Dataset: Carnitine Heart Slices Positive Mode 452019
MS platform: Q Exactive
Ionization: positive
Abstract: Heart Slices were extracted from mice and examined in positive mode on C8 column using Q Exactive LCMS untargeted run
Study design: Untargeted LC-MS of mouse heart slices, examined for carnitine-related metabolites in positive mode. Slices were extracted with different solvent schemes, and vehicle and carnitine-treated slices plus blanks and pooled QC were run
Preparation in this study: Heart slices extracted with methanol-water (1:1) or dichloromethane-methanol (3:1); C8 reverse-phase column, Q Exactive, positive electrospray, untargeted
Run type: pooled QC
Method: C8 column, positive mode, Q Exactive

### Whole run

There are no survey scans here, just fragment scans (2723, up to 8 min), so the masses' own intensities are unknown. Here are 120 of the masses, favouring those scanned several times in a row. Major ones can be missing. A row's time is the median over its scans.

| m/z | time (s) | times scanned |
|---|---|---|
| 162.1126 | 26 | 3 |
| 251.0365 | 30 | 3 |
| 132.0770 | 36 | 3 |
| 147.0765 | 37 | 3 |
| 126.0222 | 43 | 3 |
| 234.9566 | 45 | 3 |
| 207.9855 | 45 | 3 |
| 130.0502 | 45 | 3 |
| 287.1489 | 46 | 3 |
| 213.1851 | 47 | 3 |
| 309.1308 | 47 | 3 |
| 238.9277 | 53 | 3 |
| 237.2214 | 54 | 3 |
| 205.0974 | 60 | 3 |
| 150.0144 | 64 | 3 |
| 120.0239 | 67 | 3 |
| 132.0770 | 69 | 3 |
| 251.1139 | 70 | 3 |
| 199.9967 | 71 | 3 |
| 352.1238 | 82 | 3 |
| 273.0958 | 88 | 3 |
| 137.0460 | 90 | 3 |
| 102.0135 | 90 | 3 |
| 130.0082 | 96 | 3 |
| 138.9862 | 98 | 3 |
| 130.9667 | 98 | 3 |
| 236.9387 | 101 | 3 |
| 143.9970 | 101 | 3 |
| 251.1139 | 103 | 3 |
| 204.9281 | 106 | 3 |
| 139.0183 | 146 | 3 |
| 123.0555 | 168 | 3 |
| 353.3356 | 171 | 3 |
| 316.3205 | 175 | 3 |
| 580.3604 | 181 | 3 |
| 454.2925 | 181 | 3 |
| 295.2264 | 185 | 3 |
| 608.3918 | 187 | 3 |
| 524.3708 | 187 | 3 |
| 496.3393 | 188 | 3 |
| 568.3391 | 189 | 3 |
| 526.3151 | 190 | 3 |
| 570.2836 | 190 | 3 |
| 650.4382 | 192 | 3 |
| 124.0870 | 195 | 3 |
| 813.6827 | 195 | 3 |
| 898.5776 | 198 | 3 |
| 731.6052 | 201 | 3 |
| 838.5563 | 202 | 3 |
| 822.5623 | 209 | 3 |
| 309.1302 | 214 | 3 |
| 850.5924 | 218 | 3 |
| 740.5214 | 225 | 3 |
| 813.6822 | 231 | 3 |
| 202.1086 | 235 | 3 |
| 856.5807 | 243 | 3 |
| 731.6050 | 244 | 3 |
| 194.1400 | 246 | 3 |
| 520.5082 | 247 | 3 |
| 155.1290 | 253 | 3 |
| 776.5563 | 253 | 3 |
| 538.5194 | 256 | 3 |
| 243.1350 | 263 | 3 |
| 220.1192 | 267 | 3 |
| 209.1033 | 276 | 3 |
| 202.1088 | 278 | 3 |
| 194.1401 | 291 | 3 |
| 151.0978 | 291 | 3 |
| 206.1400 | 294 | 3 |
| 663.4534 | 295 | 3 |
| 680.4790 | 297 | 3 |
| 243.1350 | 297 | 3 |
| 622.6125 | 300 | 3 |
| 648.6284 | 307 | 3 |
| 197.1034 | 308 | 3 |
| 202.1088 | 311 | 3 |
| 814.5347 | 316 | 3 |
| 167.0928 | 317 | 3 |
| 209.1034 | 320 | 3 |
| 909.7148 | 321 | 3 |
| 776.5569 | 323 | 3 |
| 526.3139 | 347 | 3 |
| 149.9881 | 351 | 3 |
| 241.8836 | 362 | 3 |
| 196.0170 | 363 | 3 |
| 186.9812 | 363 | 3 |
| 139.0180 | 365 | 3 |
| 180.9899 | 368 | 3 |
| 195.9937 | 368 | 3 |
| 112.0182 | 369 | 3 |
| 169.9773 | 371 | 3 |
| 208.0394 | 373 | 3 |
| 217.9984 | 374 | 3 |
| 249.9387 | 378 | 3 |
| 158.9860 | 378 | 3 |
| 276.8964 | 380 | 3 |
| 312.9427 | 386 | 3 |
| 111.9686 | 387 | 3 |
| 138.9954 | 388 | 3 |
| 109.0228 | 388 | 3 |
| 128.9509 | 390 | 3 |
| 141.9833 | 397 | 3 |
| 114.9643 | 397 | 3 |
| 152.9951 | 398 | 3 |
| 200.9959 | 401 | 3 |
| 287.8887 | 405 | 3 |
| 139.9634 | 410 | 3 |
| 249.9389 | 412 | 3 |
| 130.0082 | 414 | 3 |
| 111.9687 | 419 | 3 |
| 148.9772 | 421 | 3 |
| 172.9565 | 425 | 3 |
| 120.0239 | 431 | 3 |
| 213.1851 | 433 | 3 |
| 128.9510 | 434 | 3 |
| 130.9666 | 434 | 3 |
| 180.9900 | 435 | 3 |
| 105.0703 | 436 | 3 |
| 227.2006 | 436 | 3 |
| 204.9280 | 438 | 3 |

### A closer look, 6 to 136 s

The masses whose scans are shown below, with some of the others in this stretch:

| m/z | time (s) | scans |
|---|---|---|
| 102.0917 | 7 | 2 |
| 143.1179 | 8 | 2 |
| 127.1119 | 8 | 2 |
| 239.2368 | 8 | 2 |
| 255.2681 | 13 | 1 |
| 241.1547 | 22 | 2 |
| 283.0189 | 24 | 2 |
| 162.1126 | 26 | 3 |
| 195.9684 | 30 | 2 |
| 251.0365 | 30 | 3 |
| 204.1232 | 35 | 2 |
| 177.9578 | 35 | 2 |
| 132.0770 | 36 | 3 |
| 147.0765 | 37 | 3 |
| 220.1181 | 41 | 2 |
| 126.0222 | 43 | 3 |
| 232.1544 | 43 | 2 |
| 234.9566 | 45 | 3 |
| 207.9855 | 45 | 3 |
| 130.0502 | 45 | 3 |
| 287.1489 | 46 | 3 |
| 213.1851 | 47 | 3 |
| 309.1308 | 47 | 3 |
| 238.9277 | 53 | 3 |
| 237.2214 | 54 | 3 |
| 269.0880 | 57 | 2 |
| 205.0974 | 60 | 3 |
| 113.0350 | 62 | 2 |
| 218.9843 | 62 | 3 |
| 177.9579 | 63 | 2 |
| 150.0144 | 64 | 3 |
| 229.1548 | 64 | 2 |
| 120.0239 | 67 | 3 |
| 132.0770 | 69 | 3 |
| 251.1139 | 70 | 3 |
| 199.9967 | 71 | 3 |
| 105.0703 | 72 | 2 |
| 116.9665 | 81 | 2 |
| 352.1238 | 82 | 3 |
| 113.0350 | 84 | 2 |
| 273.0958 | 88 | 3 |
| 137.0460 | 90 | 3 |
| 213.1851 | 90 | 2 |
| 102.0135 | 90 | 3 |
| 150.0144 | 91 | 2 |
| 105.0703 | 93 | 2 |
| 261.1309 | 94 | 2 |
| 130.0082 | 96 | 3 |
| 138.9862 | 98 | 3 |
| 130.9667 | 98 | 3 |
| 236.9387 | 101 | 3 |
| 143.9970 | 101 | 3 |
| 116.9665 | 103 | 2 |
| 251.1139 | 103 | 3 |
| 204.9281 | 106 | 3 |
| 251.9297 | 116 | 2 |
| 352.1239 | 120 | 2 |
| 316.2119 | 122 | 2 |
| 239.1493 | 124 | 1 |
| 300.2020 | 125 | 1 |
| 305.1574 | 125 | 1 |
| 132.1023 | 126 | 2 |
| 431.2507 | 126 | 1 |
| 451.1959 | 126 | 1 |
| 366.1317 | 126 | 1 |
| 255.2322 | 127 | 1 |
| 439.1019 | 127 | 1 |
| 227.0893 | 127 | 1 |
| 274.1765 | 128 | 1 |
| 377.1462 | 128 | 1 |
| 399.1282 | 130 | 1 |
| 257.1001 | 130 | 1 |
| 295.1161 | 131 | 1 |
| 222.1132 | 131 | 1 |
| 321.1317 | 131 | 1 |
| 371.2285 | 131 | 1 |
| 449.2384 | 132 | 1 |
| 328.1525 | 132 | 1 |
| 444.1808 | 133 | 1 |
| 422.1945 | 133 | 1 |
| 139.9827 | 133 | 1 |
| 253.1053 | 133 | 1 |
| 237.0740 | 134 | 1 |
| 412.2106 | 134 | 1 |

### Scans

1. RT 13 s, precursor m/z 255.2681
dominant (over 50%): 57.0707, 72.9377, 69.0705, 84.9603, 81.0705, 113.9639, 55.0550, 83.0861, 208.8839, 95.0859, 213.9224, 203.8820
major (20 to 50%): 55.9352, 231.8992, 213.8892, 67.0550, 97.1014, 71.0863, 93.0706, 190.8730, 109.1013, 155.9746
Ion formula probably C17H35O+.

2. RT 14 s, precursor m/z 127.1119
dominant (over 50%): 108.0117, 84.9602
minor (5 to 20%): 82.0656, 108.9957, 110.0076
Ion formula probably C8H15O+. This scan alone may not settle the call.

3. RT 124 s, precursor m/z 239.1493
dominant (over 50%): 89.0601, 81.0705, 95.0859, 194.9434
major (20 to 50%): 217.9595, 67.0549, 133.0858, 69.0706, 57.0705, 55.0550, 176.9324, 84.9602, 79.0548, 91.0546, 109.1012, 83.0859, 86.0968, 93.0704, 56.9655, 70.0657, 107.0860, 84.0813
Low-mass fragments fit 89.0601 C4H9O2+, 86.0968 C5H12N+, 84.0813 C5H10N+, 70.0657 C4H8N+, 57.0705 C4H9+. No formula scored well. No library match.

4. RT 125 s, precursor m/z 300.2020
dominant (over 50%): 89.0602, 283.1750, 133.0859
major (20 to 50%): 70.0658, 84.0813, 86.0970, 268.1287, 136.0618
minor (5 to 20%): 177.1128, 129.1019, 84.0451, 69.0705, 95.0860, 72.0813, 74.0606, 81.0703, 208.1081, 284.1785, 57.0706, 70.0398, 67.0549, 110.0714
Ion formula probably C12H30NO7+. This scan alone may not settle the call. (p = 0.80).
Annotated peaks:
- m/z 283.1750 C12H27O7+
- m/z 133.0859 C6H13O3+
- m/z 95.0860 C7H11+
- m/z 89.0602 C4H9O2+
- m/z 81.0703 C6H9+
- m/z 69.0705 C5H9+
- m/z 67.0549 C5H7+
- m/z 57.0706 C4H9+

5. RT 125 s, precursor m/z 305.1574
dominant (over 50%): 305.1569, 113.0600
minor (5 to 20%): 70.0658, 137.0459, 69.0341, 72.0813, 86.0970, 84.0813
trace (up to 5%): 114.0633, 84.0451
Low-mass fragments fit 113.0600 C6H9O2+, 86.0970 C5H12N+, 84.0813 C5H10N+, 72.0813 C4H10N+, 70.0658 C4H8N+, 69.0341 C4H5O+. No formula scored well. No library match.

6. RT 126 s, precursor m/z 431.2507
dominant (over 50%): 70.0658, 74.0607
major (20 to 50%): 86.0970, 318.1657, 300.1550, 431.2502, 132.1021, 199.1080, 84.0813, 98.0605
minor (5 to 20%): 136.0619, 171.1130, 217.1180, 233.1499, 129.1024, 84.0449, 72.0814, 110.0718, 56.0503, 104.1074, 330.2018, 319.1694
Ion C19H35N4O7+, likely [M+H]+ of C19H34N4O7; structure open. (p = 0.89).
Ranked candidates for C19H34N4O7 [M+H]+:
- CCC(C)C(NC(=O)C(NC(=O)C1CCCN1C(=O)C(N)C(C)O)C(C)O)C(=O)O (in silico), p=0.07
- CC(C)CC(NC(=O)C(NC(=O)C1CCCN1C(=O)C(N)C(C)O)C(C)O)C(=O)O (in silico), p=0.06
- not listed, p=0.87
Annotated peaks:
- m/z 431.2502 C19H35N4O7+ (precursor)
- m/z 330.2018 C15H28N3O5+
- m/z 318.1657 C13H24N3O6+
- m/z 300.1550 C13H22N3O5+
- m/z 233.1499 C10H21N2O4+
- m/z 217.1180 C9H17N2O4+
- m/z 199.1080 C9H15N2O3+
- m/z 171.1130 C8H15N2O2+
- m/z 136.0619 C4H10NO4+
- m/z 132.1021 C6H14NO2+
- m/z 129.1024 C6H13N2O+
- m/z 110.0718 C5H8N3+
- m/z 104.1074 C5H14NO+
- m/z 98.0605 C5H8NO+
- m/z 86.0970 C5H12N+
- m/z 84.0813 C5H10N+
- m/z 84.0449 C4H6NO+
- m/z 74.0607 C3H8NO+
- m/z 72.0814 C4H10N+
- m/z 70.0658 C4H8N+
- m/z 56.0503 C3H6N+

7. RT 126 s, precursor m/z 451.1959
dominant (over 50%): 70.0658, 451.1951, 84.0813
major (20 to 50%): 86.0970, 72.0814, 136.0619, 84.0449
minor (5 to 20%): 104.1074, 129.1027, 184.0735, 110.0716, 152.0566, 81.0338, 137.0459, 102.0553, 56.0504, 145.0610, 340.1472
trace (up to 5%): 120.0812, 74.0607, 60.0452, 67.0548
Low-mass fragments fit 145.0610 C5H9N2O3+, 129.1027 C6H13N2O+, 110.0716 C5H8N3+, 104.1074 C5H14NO+, 102.0553 C4H8NO2+, 86.0970 C5H12N+, 84.0813 C5H10N+, 84.0449 C4H6NO+, 81.0338 C5H5O+, 72.0814 C4H10N+, 70.0658 C4H8N+, 56.0504 C3H6N+. No formula scored well. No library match.

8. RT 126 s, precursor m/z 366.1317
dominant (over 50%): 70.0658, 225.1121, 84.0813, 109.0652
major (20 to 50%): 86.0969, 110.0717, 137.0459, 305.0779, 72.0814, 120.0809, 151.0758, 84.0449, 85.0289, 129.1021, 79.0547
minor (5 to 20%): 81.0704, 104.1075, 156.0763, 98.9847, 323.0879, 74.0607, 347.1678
Low-mass fragments fit 120.0809 C8H10N+, 110.0717 C5H8N3+, 109.0652 C7H9O+, 104.1075 C5H14NO+, 86.0969 C5H12N+, 85.0289 C4H5O2+, 84.0813 C5H10N+, 84.0449 C4H6NO+, 81.0704 C6H9+, 79.0547 C6H7+, 74.0607 C3H8NO+, 72.0814 C4H10N+, 70.0658 C4H8N+. No formula scored well. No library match.

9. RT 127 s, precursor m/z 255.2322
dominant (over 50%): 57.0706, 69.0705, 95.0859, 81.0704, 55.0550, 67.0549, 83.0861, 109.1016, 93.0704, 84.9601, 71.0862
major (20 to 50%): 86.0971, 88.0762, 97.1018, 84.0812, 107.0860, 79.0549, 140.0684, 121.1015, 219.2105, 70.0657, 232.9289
Low-mass fragments fit 109.1016 C8H13+, 97.1018 C7H13+, 95.0859 C7H11+, 83.0861 C6H11+, 81.0704 C6H9+, 71.0862 C5H11+, 69.0705 C5H9+, 67.0549 C5H7+, 57.0706 C4H9+, 55.0550 C4H7+. No formula scored well. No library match.

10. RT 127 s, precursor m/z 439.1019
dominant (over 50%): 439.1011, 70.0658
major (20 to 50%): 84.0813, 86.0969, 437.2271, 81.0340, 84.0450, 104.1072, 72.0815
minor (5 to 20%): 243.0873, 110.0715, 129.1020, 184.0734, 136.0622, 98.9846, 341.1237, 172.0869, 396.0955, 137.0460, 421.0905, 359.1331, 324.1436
Ion formula probably C17H20N4O8P+. (p = 0.62).
Ranked candidates for C17H19N4O8P [M+H]+:
- Cc1cc2nc3c(O)nc(=O)nc-3n(CC(O)C(O)C3COP(=O)(O)O3)c2cc1C, p=0.48
- not listed, p=0.52
Annotated peaks:
- m/z 439.1011 C17H20N4O8P+ (precursor)
- m/z 421.0905 C17H18N4O7P+
- m/z 396.0955 C16H19N3O7P+
- m/z 324.1436 C14H20N4O5+•
- m/z 172.0869 C10H10N3+
- m/z 137.0460 C5H5N4O+
- m/z 129.1020 C6H13N2O+
- m/z 110.0715 C5H8N3+
- m/z 104.1072 C5H14NO+
- m/z 98.9846 H4O4P+
- m/z 86.0969 C5H12N+
- m/z 84.0813 C5H10N+
- m/z 84.0450 C4H6NO+
- m/z 81.0340 C5H5O+
- m/z 72.0815 C4H10N+
- m/z 70.0658 C4H8N+

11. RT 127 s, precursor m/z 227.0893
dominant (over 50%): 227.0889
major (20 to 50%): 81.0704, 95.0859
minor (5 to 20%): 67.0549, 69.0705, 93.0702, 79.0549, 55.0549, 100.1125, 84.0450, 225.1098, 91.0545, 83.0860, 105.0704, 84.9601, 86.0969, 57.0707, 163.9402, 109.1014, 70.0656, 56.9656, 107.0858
Low-mass fragments fit 95.0859 C7H11+, 91.0545 C7H7+, 84.0450 C4H6NO+, 83.0860 C6H11+, 81.0704 C6H9+, 70.0656 C4H8N+, 69.0705 C5H9+, 67.0549 C5H7+, 57.0707 C4H9+, 55.0549 C4H7+. No formula scored well. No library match.

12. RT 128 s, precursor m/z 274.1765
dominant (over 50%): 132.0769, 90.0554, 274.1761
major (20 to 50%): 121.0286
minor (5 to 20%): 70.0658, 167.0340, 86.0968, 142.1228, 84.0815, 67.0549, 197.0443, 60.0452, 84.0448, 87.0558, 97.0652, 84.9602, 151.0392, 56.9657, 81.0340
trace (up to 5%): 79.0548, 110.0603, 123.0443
Candidate ion formulas, none certain: C12H24N3O4+, score 0.72. Top candidate: [M+H]+ of C12H23N3O4. Assuming C12H24N3O4+: fragments: 142.1228 C8H16NO+, 132.0769 C4H10N3O2+, 123.0443 C7H7O2+, 121.0286 C7H5O2+, 110.0603 C6H8NO+, 97.0652 C6H9O+, 90.0554 C3H8NO2+, 87.0558 C3H7N2O+, 86.0968 C5H12N+, 84.0815 C5H10N+, 84.0448 C4H6NO+, 81.0340 C5H5O+, 79.0548 C6H7+, 70.0658 C4H8N+, 67.0549 C5H7+, 60.0452 C2H6NO+. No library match.

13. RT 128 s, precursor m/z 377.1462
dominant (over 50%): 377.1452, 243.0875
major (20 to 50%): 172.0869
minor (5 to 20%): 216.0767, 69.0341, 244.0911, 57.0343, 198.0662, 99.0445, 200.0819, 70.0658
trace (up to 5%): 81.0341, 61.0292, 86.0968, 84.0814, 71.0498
Level 2: Riboflavin | C17H20N4O6 | [M+H]+ | Cc1cc2nc3c(O)nc(=O)nc-3n(CC(O)C(O)C(O)CO)c2cc1C. Class: Organoheterocyclic compounds / Pteridines and derivatives.
Annotated peaks:
- m/z 377.1452 C17H21N4O6+ (precursor)
- m/z 216.0767 C11H10N3O2+
- m/z 200.0819 C11H10N3O+
- m/z 198.0662 C11H8N3O+
- m/z 172.0869 C10H10N3+
- m/z 99.0445 C5H7O2+
- m/z 81.0341 C5H5O+
- m/z 71.0498 C4H7O+
- m/z 69.0341 C4H5O+
- m/z 61.0292 C2H5O2+
- m/z 57.0343 C3H5O+

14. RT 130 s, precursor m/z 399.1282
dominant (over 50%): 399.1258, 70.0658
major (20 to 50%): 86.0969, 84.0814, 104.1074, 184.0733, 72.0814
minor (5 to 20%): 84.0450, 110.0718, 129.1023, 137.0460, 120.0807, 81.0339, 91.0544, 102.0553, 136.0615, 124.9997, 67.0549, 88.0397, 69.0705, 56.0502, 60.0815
Comes out with scan 13, and together they fit one molecule, C17H20N4O6, as [M+H]+ there and [M+Na]+ here. Going by this scan only: Low-mass fragments fit 120.0807 C8H10N+, 110.0718 C5H8N3+, 104.1074 C5H14NO+, 102.0553 C4H8NO2+, 91.0544 C7H7+, 88.0397 C3H6NO2+, 86.0969 C5H12N+, 84.0814 C5H10N+, 84.0450 C4H6NO+, 81.0339 C5H5O+, 72.0814 C4H10N+, 70.0658 C4H8N+, 69.0705 C5H9+, 67.0549 C5H7+, 60.0815 C3H10N+, 56.0502 C3H6N+. No formula scored well. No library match.

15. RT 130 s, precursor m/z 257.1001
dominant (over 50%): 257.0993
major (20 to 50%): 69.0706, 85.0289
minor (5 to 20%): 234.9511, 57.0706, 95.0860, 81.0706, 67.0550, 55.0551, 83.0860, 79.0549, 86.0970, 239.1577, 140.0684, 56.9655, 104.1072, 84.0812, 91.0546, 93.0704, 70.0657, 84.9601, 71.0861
Low-mass fragments fit 104.1072 C5H14NO+, 95.0860 C7H11+, 93.0704 C7H9+, 91.0546 C7H7+, 86.0970 C5H12N+, 85.0289 C4H5O2+, 84.0812 C5H10N+, 83.0860 C6H11+, 81.0706 C6H9+, 79.0549 C6H7+, 71.0861 C5H11+, 70.0657 C4H8N+, 69.0706 C5H9+, 67.0550 C5H7+, 57.0706 C4H9+, 55.0551 C4H7+. No formula scored well. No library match.

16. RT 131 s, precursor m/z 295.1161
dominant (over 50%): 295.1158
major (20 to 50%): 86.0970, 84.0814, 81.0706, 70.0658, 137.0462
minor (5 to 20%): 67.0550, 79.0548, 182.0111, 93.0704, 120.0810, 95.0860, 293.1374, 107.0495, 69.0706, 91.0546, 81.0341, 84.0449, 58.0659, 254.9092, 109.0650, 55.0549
Low-mass fragments fit 137.0462 C5H5N4O+, 120.0810 C8H10N+, 109.0650 C7H9O+, 107.0495 C7H7O+, 95.0860 C7H11+, 93.0704 C7H9+, 91.0546 C7H7+, 86.0970 C5H12N+, 84.0814 C5H10N+, 84.0449 C4H6NO+, 81.0706 C6H9+, 81.0341 C5H5O+, 79.0548 C6H7+, 70.0658 C4H8N+, 69.0706 C5H9+, 67.0550 C5H7+, 58.0659 C3H8N+, 55.0549 C4H7+. No formula scored well. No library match.

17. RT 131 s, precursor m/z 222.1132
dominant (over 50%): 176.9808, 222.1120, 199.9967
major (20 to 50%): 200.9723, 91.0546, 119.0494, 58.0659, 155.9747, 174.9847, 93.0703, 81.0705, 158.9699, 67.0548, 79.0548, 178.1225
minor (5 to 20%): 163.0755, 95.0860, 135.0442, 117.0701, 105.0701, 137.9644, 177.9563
Ion formula probably C12H16NO3+. This scan alone may not settle the call. (p = 0.60).
Annotated peaks:
- m/z 222.1120 C12H16NO3+ (precursor)
- m/z 178.1225 C11H16NO+
- m/z 163.0755 C10H11O2+
- m/z 135.0442 C8H7O2+
- m/z 119.0494 C8H7O+
- m/z 117.0701 C9H9+
- m/z 105.0701 C8H9+
- m/z 95.0860 C7H11+
- m/z 93.0703 C7H9+
- m/z 91.0546 C7H7+
- m/z 81.0705 C6H9+
- m/z 79.0548 C6H7+
- m/z 67.0548 C5H7+
- m/z 58.0659 C3H8N+

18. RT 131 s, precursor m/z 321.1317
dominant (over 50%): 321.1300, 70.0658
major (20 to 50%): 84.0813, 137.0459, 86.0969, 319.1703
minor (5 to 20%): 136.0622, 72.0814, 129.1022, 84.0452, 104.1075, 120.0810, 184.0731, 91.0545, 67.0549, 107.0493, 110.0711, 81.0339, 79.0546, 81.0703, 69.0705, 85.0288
Low-mass fragments fit 136.0622 C5H6N5+, 120.0810 C8H10N+, 110.0711 C5H8N3+, 104.1075 C5H14NO+, 91.0545 C7H7+, 86.0969 C5H12N+, 85.0288 C4H5O2+, 84.0813 C5H10N+, 84.0452 C4H6NO+, 81.0703 C6H9+, 81.0339 C5H5O+, 79.0546 C6H7+, 72.0814 C4H10N+, 70.0658 C4H8N+, 69.0705 C5H9+, 67.0549 C5H7+. No formula scored well. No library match.

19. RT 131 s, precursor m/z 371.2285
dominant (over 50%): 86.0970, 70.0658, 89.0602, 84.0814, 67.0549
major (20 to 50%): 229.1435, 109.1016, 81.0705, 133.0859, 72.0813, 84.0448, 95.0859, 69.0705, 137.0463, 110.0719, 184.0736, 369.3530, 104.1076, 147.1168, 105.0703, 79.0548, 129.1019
Low-mass fragments fit 147.1168 C11H15+, 137.0463 C5H5N4O+, 109.1016 C8H13+, 105.0703 C8H9+, 104.1076 C5H14NO+, 95.0859 C7H11+, 89.0602 C4H9O2+, 86.0970 C5H12N+, 84.0814 C5H10N+, 84.0448 C4H6NO+, 81.0705 C6H9+, 79.0548 C6H7+, 72.0813 C4H10N+, 70.0658 C4H8N+, 69.0705 C5H9+, 67.0549 C5H7+. Candidate ion formulas, none certain: C17H31N4O5+, score 0.35. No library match.

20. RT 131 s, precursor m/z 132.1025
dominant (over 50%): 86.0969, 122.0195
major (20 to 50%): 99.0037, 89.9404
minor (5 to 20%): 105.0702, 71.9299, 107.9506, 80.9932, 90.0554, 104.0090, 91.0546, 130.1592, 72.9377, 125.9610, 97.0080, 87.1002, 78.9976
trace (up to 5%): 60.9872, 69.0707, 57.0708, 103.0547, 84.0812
Ion C6H14NO2+, likely [M+H]+ of C6H13NO2; structure open. Some main peaks are unassigned, so the spectrum may be mixed.

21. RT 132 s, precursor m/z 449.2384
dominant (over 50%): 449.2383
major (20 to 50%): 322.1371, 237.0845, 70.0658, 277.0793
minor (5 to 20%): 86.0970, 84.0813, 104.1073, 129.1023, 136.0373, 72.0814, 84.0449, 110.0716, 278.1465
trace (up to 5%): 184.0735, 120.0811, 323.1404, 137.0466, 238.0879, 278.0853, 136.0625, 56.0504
Ion formula probably C22H33N4O6+. This spectrum alone may not be enough to confirm it. (p = 0.57).
Annotated peaks:
- m/z 449.2383 C22H33N4O6+ (precursor)
- m/z 237.0845 C6H13N4O6+
- m/z 137.0466 C5H5N4O+
- m/z 129.1023 C6H13N2O+
- m/z 120.0811 C8H10N+
- m/z 110.0716 C5H8N3+
- m/z 104.1073 C5H14NO+
- m/z 86.0970 C5H12N+
- m/z 84.0813 C5H10N+
- m/z 84.0449 C4H6NO+
- m/z 72.0814 C4H10N+
- m/z 70.0658 C4H8N+
- m/z 56.0504 C3H6N+

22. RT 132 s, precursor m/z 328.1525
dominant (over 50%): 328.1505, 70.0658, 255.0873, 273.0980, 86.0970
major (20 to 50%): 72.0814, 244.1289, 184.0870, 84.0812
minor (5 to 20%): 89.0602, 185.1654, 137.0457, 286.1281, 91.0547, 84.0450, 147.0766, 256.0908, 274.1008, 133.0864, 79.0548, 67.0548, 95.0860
Low-mass fragments fit 147.0766 C5H11N2O3+, 133.0864 C6H13O3+, 95.0860 C7H11+, 91.0547 C7H7+, 89.0602 C4H9O2+, 86.0970 C5H12N+, 84.0812 C5H10N+, 84.0450 C4H6NO+, 79.0548 C6H7+, 72.0814 C4H10N+, 70.0658 C4H8N+, 67.0548 C5H7+. No formula scored well. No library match.

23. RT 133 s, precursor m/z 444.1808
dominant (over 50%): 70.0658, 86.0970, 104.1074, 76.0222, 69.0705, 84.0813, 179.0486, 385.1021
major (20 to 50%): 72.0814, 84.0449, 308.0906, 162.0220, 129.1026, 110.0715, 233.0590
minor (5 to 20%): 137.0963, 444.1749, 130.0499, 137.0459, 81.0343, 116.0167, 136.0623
Ion C19H30N3O7S+, likely [M+H]+ of C19H29N3O7S; structure open. (p = 0.82).
Ranked candidates for C19H29N3O7S [M+H]+:
- CCCCC=CC=CC(=O)NC(CCC(=O)NC(CS)C(=O)NCC(=O)O)C(=O)O (in silico), p=0.20
- not listed, p=0.80
Annotated peaks:
- m/z 179.0486 C5H11N2O3S+
- m/z 162.0220 C5H8NO3S+
- m/z 137.0963 C9H13O+
- m/z 130.0499 C5H8NO3+
- m/z 129.1026 C6H13N2O+
- m/z 116.0167 C4H6NOS+
- m/z 110.0715 C5H8N3+
- m/z 104.1074 C5H14NO+
- m/z 86.0970 C5H12N+
- m/z 84.0813 C5H10N+
- m/z 84.0449 C4H6NO+
- m/z 81.0343 C5H5O+
- m/z 76.0222 C2H6NS+
- m/z 72.0814 C4H10N+
- m/z 70.0658 C4H8N+
- m/z 69.0705 C5H9+

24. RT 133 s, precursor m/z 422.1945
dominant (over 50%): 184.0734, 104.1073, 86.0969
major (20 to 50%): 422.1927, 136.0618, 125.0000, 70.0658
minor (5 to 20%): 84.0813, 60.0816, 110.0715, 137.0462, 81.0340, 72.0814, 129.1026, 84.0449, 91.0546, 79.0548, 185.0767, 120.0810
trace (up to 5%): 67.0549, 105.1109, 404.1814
Low-mass fragments fit 137.0462 C5H5N4O+, 129.1026 C6H13N2O+, 120.0810 C8H10N+, 110.0715 C5H8N3+, 104.1073 C5H14NO+, 91.0546 C7H7+, 86.0969 C5H12N+, 84.0813 C5H10N+, 84.0449 C4H6NO+, 81.0340 C5H5O+, 79.0548 C6H7+, 72.0814 C4H10N+, 70.0658 C4H8N+, 60.0816 C3H10N+. No formula scored well. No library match.

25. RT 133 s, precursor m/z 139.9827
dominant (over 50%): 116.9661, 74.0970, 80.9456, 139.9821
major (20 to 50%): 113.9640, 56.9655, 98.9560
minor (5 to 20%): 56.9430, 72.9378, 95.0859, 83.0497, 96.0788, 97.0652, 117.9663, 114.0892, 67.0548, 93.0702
Likely inorganic or metal-containing ion. (p = 0.80)

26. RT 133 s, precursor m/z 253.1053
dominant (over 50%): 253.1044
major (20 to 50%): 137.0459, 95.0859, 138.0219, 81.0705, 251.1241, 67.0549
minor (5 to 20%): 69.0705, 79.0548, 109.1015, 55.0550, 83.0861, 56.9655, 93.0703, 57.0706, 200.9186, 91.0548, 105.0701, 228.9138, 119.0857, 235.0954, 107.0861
Precursor loses H2O to 235.0954. Low-mass fragments fit 119.0857 C9H11+, 109.1015 C8H13+, 107.0861 C8H11+, 105.0701 C8H9+, 95.0859 C7H11+, 93.0703 C7H9+, 91.0548 C7H7+, 83.0861 C6H11+, 81.0705 C6H9+, 79.0548 C6H7+, 69.0705 C5H9+, 67.0549 C5H7+, 57.0706 C4H9+, 55.0550 C4H7+. No formula scored well. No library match.

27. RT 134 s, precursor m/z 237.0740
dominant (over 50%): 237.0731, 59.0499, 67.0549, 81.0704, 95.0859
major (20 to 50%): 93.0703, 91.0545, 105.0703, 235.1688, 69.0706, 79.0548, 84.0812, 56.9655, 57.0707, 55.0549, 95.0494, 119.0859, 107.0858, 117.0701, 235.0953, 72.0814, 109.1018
Low-mass fragments fit 109.1018 C8H13+, 107.0858 C8H11+, 105.0703 C8H9+, 95.0859 C7H11+, 95.0494 C6H7O+, 93.0703 C7H9+, 91.0545 C7H7+, 84.0812 C5H10N+, 81.0704 C6H9+, 79.0548 C6H7+, 72.0814 C4H10N+, 69.0706 C5H9+, 67.0549 C5H7+, 59.0499 C3H7O+, 57.0707 C4H9+, 55.0549 C4H7+. No formula scored well. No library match.

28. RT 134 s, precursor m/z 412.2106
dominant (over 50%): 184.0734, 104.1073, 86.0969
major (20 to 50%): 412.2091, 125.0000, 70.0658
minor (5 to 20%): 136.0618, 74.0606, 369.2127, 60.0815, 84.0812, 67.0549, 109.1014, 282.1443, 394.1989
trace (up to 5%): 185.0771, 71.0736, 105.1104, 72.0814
A weak lead: LPC 9:1;O, C17H34NO8P, [M+H]+. (p = 0.73).
Annotated peaks:
- m/z 412.2091 C17H35NO8P+ (precursor)
- m/z 394.1989 C17H33NO7P+
- m/z 184.0734 C5H15NO4P+
- m/z 136.0618 C4H10NO4+
- m/z 125.0000 C2H6O4P+
- m/z 109.1014 C8H13+
- m/z 104.1073 C5H14NO+
- m/z 86.0969 C5H12N+
- m/z 84.0812 C5H10N+
- m/z 74.0606 C3H8NO+
- m/z 72.0814 C4H10N+
- m/z 70.0658 C4H8N+
- m/z 67.0549 C5H7+
- m/z 60.0815 C3H10N+

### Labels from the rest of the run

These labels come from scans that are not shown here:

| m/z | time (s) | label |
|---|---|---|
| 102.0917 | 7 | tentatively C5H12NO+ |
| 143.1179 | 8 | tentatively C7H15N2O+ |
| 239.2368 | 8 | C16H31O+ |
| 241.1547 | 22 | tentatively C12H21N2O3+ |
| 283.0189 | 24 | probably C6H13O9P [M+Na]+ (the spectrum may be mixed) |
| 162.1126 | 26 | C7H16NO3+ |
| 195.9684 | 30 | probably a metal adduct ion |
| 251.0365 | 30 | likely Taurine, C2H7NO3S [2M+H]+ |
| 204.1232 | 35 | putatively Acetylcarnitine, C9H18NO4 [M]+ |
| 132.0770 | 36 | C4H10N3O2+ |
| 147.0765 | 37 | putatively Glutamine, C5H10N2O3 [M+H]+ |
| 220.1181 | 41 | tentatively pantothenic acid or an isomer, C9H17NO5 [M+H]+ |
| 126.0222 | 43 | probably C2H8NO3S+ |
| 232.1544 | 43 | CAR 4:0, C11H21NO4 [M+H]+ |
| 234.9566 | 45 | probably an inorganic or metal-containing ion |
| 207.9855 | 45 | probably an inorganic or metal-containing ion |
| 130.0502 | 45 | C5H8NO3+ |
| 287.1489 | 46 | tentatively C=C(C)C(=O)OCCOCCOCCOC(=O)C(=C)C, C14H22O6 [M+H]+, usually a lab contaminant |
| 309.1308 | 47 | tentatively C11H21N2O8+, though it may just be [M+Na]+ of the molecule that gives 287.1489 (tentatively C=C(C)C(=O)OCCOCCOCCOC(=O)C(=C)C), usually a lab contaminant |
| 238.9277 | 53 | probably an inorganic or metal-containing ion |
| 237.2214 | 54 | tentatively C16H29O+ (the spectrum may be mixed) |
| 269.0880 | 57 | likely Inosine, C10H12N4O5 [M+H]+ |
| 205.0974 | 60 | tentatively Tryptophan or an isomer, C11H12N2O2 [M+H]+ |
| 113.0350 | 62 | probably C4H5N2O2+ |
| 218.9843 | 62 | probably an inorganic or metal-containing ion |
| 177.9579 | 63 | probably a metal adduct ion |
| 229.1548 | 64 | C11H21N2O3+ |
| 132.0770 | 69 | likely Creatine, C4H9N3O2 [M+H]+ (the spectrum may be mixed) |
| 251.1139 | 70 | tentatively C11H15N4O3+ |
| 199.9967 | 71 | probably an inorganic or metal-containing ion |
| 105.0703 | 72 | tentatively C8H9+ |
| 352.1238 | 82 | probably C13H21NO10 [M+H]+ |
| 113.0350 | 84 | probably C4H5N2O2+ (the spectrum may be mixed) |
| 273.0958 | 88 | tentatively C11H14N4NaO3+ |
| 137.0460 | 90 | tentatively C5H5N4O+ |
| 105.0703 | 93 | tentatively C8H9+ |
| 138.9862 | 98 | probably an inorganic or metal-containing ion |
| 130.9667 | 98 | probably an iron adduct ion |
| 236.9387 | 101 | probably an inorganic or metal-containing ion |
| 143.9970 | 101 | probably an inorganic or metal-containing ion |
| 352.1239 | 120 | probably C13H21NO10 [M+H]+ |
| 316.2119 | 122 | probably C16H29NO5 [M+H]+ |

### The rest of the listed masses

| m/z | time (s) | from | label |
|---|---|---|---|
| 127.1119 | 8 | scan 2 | tentatively C8H15O+ |
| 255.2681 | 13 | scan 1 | tentatively C17H35O+ |
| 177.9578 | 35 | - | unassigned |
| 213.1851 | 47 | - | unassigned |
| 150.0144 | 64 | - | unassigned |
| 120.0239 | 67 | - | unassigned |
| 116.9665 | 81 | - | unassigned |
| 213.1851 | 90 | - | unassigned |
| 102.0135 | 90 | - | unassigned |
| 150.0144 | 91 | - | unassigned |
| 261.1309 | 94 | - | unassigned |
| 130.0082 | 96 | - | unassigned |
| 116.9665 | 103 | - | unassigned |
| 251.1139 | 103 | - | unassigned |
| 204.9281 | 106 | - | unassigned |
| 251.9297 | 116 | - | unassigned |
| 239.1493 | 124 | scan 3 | unassigned |
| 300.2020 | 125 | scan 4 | tentatively C12H30NO7+ |
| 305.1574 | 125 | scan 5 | unassigned |
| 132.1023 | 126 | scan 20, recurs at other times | probably C6H13NO2 [M+H]+ (the spectrum may be mixed) (perhaps background, or a peak's tail) |
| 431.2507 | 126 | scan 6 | probably C19H34N4O7 [M+H]+ |
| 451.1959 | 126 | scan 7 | unassigned |
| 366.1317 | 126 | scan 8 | unassigned |
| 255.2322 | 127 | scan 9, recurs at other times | unassigned (perhaps background, or a peak's tail) |
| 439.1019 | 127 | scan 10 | tentatively C17H20N4O8P+ |
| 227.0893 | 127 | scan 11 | unassigned |
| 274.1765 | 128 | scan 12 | unassigned |
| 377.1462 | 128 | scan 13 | putatively Riboflavin, C17H20N4O6 [M+H]+ |
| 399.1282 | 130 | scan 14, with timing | probably [M+Na]+ of the molecule that gives 377.1462 (putatively Riboflavin) |
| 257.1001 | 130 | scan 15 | unassigned |
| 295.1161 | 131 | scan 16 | unassigned |
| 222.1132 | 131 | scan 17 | tentatively C12H16NO3+ |
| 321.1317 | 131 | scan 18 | unassigned |
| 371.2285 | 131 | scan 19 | unassigned |
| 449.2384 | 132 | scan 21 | tentatively C22H33N4O6+ |
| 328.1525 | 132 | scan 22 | unassigned |
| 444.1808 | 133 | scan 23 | probably C19H29N3O7S [M+H]+ |
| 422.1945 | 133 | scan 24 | unassigned |
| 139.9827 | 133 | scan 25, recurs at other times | probably an inorganic or metal-containing ion (perhaps background, or a peak's tail) |
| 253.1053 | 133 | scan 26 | unassigned |
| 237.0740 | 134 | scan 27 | unassigned |
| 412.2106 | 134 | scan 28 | tentatively LPC 9:1;O, C17H34NO8P [M+H]+ |

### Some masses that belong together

- At 128 s, 2 masses probably come from one molecule, putatively Riboflavin (C17H20N4O6): 377.1462 [M+H]+ and 399.1282 [M+Na]+.